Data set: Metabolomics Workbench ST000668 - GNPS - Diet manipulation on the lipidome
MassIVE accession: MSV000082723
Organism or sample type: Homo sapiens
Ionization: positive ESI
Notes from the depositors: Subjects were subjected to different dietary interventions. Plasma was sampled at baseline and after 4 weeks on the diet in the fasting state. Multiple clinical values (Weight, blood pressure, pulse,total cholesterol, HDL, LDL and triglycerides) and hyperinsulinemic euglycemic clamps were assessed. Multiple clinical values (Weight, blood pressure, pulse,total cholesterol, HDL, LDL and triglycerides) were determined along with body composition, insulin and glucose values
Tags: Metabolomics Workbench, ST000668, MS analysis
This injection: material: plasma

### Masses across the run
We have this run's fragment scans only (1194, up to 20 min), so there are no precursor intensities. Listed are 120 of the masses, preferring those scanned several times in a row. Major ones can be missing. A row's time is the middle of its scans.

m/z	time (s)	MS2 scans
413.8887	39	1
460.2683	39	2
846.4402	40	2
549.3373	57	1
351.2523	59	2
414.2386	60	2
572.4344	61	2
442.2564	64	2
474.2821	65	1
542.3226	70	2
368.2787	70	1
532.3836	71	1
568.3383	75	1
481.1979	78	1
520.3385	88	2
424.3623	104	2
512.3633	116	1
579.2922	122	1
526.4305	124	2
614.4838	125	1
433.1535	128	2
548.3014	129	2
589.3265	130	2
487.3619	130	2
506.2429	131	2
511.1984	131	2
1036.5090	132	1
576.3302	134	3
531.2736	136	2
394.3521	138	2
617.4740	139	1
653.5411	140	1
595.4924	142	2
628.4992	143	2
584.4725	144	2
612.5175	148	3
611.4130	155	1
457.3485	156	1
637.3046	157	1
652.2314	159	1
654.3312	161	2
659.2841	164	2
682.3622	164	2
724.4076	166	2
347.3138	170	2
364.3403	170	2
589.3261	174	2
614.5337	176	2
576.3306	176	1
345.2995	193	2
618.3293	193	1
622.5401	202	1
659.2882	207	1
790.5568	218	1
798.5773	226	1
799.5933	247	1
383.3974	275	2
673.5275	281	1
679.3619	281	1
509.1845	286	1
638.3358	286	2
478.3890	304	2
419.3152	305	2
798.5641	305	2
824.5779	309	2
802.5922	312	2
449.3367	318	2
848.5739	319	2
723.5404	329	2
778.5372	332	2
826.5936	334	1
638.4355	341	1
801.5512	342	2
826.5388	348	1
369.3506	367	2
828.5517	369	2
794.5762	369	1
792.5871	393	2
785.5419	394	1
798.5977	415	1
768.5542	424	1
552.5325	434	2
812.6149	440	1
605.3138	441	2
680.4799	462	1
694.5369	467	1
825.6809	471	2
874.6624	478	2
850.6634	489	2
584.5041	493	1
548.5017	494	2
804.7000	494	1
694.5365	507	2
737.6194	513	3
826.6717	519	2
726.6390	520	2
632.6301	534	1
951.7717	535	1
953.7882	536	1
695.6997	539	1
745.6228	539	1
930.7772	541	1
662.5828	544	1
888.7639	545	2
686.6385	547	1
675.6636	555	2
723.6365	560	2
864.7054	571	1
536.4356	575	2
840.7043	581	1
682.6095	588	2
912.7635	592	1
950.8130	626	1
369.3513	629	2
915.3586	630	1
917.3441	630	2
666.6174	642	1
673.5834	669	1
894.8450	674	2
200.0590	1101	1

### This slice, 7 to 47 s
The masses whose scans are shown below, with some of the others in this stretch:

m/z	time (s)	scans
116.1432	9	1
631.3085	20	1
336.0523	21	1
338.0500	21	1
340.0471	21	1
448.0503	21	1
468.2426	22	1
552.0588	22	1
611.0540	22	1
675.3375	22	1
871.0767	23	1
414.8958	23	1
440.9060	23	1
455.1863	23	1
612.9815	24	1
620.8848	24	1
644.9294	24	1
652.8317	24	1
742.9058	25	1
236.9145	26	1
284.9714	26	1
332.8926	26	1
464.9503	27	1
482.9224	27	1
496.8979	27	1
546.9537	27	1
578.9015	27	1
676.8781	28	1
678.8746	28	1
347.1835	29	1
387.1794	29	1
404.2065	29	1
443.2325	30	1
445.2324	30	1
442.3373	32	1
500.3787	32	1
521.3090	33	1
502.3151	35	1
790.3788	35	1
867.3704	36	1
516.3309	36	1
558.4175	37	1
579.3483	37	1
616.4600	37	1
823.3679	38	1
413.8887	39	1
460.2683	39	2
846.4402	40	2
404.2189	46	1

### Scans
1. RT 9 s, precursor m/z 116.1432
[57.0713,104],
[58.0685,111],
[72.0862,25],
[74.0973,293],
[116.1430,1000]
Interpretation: Ion C7H18N+, likely [M+H]+ of C7H17N; structure open.
Peak assignments: m/z 74.0973 C4H12N+; m/z 116.1430 precursor

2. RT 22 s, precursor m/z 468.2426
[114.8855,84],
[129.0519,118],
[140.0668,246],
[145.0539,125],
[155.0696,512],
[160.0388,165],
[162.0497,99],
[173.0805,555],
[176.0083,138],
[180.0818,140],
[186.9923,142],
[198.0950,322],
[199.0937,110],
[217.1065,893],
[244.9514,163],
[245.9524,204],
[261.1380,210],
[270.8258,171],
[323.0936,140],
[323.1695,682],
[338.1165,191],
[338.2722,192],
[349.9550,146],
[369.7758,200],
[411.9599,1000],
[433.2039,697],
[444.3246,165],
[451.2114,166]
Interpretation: Composition C20H38NO11+; not identified further. This scan alone may not settle the call.

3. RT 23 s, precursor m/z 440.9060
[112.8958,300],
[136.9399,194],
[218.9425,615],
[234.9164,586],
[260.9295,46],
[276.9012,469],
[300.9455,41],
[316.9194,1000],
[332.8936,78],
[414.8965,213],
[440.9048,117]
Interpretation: Reads as inorganic or metal-containing ion.

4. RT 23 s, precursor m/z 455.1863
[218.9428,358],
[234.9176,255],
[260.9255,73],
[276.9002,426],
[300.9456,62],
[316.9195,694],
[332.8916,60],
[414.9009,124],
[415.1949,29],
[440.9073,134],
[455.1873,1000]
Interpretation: Tentative composition C20H32NaO10+. This ion alone may not settle the call. Much of the strong signal is not assigned to this ion.

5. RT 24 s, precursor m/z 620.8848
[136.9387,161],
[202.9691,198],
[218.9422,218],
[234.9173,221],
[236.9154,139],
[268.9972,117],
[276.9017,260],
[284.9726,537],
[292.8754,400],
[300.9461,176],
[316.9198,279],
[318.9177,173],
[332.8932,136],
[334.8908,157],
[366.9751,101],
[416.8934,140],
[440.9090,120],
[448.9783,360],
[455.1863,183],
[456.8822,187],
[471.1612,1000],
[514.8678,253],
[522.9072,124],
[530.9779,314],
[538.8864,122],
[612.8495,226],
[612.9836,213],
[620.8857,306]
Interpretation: Reads as inorganic or metal-containing ion.

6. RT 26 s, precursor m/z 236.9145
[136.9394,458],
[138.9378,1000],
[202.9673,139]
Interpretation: Composition C3H4NaO5P2S+; not identified further.

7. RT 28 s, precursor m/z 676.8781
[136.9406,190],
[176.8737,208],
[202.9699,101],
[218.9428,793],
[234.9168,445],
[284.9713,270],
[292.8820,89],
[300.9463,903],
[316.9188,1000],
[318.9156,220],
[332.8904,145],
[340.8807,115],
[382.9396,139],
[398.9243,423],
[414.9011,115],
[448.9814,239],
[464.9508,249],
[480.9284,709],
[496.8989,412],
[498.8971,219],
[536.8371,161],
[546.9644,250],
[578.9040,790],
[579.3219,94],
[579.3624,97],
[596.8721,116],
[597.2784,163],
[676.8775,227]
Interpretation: Reads as inorganic or metal-containing ion.

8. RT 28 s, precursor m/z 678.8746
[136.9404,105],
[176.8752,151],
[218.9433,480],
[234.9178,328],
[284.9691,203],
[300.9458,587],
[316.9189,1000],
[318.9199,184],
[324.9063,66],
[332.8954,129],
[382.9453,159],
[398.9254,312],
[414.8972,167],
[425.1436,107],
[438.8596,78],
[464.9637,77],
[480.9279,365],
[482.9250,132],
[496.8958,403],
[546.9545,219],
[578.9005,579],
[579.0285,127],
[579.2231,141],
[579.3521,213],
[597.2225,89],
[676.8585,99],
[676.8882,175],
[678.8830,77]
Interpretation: Reads as inorganic or metal-containing ion.

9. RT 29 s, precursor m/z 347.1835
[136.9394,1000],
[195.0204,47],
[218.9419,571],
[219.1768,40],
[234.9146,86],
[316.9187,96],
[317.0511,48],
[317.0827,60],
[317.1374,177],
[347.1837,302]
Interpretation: Tentative composition C20H27O5+. May be an in-source fragment. Much of the strong signal is not assigned to this ion.

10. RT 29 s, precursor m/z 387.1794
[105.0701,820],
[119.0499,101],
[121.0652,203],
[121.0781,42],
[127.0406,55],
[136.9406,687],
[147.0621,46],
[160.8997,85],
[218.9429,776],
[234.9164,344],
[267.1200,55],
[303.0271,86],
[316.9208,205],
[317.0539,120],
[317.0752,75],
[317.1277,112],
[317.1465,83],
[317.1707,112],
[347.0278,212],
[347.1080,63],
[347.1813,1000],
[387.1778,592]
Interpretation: Composition C22H27O6+; not identified further. Much of the strong signal is not assigned to this ion.

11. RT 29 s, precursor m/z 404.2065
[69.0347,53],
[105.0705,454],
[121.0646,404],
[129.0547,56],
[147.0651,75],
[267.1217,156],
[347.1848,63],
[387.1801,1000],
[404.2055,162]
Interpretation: Ion C22H30NO6+, likely [M+NH4]+ of C22H26O6; structure open.
Peak assignments: m/z 105.0705 C8H9+; m/z 121.0646 C8H9O+; m/z 129.0547 C6H9O3+; m/z 147.0651 C6H11O4+; m/z 267.1217 C14H19O5+; m/z 347.1848 C20H27O5+; m/z 387.1801 C22H27O6+; m/z 404.2055 precursor
Ranked candidates for C22H26O6 [M+NH4]+: Cc1ccc(C2OC3COC(c4ccc(C)cc4)OC3C(C(O)CO)O2)cc1: 0.47; Cc1cccc(C2OC3COC(c4cccc(C)c4)OC3C(C(O)CO)O2)c1: 0.06; Cc1ccccc1C1OC2COC(c3ccccc3C)OC2C(C(O)CO)O1: 0.05; Cc1ccc(C2OCC(C3OC(c4ccc(C)cc4)OC3C(O)CO)O2)cc1: 0.04; something else: 0.38

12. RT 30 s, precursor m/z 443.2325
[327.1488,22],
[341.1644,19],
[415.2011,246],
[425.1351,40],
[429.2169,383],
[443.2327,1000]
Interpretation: Composition C28H31N2O3+; not identified further.
Peak assignments: m/z 327.1488 C22H19N2O+; m/z 341.1644 C23H21N2O+; m/z 415.2011 C26H27N2O3+; m/z 429.2169 C27H29N2O3+; m/z 443.2327 precursor

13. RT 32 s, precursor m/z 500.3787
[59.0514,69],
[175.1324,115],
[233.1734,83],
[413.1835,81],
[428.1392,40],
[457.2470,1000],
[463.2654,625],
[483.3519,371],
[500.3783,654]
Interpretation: Tentative composition C24H54NO9+. This scan alone may not settle the call. Much of the strong signal is not assigned to this ion.

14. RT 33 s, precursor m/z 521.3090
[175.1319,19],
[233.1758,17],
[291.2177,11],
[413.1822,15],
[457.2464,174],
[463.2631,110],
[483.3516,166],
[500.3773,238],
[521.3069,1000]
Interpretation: Tentative composition C24H50KO9+.

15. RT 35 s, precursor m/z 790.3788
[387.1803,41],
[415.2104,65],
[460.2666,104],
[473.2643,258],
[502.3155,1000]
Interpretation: Tentative composition C44H56NO12+. This ion alone may not settle the call.
Peak assignments: m/z 387.1803 C22H27O6+; m/z 415.2104 C24H31O6+; m/z 460.2666 C26H38NO6+; m/z 473.2643 C31H37O4+; m/z 502.3155 C29H44NO6+

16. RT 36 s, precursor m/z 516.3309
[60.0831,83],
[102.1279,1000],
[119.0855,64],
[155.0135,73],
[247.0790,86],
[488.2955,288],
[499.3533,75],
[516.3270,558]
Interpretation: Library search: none. No confident formula. Low-mass fragments fit 119.0855 C9H11+, 102.1279 C6H16N+.

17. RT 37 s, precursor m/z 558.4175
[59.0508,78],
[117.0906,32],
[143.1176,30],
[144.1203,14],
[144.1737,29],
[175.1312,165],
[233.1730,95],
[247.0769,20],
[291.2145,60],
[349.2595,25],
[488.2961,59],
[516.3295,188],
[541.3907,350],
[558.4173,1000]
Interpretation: Tentatively PPG (9), CC(O)COC(C)COC(C)COC(C)COC(C)COC(C)COC(C)COC(C)COC(C)CO (C27H56O10, [M+NH4]+).
Peak assignments: m/z 117.0906 C6H13O2+; m/z 175.1312 C9H19O3+; m/z 233.1730 C12H25O4+; m/z 291.2145 C15H31O5+; m/z 541.3907 C27H57O10+; m/z 558.4173 precursor
Ranked candidates for C27H56O10 [M+NH4]+: PPG (9), CC(O)COC(C)COC(C)COC(C)COC(C)COC(C)COC(C)COC(C)COC(C)CO: 0.55; something else: 0.45

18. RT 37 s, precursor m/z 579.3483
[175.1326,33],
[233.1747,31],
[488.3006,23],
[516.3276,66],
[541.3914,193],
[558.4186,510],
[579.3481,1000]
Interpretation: Elutes with scan 17, and together they fit one molecule, C27H56O10, as [M+NH4]+ there and [M+K]+ here. The ion is then C27H56KO10+.

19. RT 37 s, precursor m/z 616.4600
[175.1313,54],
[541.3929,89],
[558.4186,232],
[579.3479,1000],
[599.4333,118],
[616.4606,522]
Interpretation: Tentative composition C30H66NO11+. This scan alone may not settle the call. Much of the strong signal is not assigned to this ion.

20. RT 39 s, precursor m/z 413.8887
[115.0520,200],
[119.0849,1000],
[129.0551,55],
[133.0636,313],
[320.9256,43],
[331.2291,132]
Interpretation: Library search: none. No confident formula. Low-mass fragments fit 129.0551 C6H9O3+, 119.0849 C9H11+.

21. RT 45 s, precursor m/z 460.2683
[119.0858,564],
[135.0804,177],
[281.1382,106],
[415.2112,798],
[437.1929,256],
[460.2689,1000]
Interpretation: Tentative composition C26H38NO6+.
Peak assignments: m/z 119.0858 C9H11+; m/z 135.0804 C9H11O+; m/z 281.1382 C15H21O5+; m/z 415.2112 C24H31O6+; m/z 460.2689 precursor

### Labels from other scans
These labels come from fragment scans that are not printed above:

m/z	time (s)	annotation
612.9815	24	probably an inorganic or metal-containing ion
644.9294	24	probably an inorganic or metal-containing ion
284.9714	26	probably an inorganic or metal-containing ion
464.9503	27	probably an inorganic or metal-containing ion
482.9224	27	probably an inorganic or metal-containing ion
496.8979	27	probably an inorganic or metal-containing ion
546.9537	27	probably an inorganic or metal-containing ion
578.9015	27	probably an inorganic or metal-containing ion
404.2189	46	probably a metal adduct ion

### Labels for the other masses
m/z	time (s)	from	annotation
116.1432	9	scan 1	probably C7H17N [M+H]+
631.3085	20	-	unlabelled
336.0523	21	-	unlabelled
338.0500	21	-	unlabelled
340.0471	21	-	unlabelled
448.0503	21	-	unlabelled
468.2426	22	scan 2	probably C20H38NO11+
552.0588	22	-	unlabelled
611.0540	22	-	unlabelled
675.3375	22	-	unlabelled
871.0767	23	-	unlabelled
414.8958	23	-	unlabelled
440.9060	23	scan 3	probably an inorganic or metal-containing ion
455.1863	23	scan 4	tentatively C20H32NaO10+ (the spectrum may be mixed)
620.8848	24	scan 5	probably an inorganic or metal-containing ion
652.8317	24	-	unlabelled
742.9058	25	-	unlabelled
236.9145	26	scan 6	C3H4NaO5P2S+
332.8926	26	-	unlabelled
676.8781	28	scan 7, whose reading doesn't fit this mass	unlabelled
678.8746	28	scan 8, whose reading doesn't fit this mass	unlabelled
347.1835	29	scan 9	tentatively C20H27O5+ (the spectrum may be mixed)
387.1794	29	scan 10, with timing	probably [M+H]+ of the molecule that gives 404.2065 (C22H26O6)
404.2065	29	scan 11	probably C22H26O6 [M+NH4]+
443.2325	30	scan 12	C28H31N2O3+
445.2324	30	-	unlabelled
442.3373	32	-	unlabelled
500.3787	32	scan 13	tentatively C24H54NO9+ (the spectrum may be mixed)
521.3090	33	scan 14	tentatively C24H50KO9+
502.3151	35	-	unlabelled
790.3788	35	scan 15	tentatively C44H56NO12+
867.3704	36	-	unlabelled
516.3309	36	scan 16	unlabelled
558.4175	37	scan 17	tentatively PPG (9), C27H56O10 [M+NH4]+, usually a lab contaminant
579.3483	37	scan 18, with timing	probably [M+K]+ of the molecule that gives 558.4175 (tentatively PPG (9)), usually a lab contaminant
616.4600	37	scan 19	tentatively C30H66NO11+ (the spectrum may be mixed), in a PEG-type series, so probably a contaminant
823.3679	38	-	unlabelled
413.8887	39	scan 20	unlabelled
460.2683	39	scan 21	tentatively C26H38NO6+
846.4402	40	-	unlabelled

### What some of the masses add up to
- At 29 s, 2 masses probably come from one molecule, C22H26O6: 404.2065 [M+NH4]+ and 387.1794 [M+H]+.
- At 37 s, 2 masses probably come from one molecule, tentatively PPG (9) (C27H56O10), usually a lab contaminant: 558.4175 [M+NH4]+ and 579.3483 [M+K]+.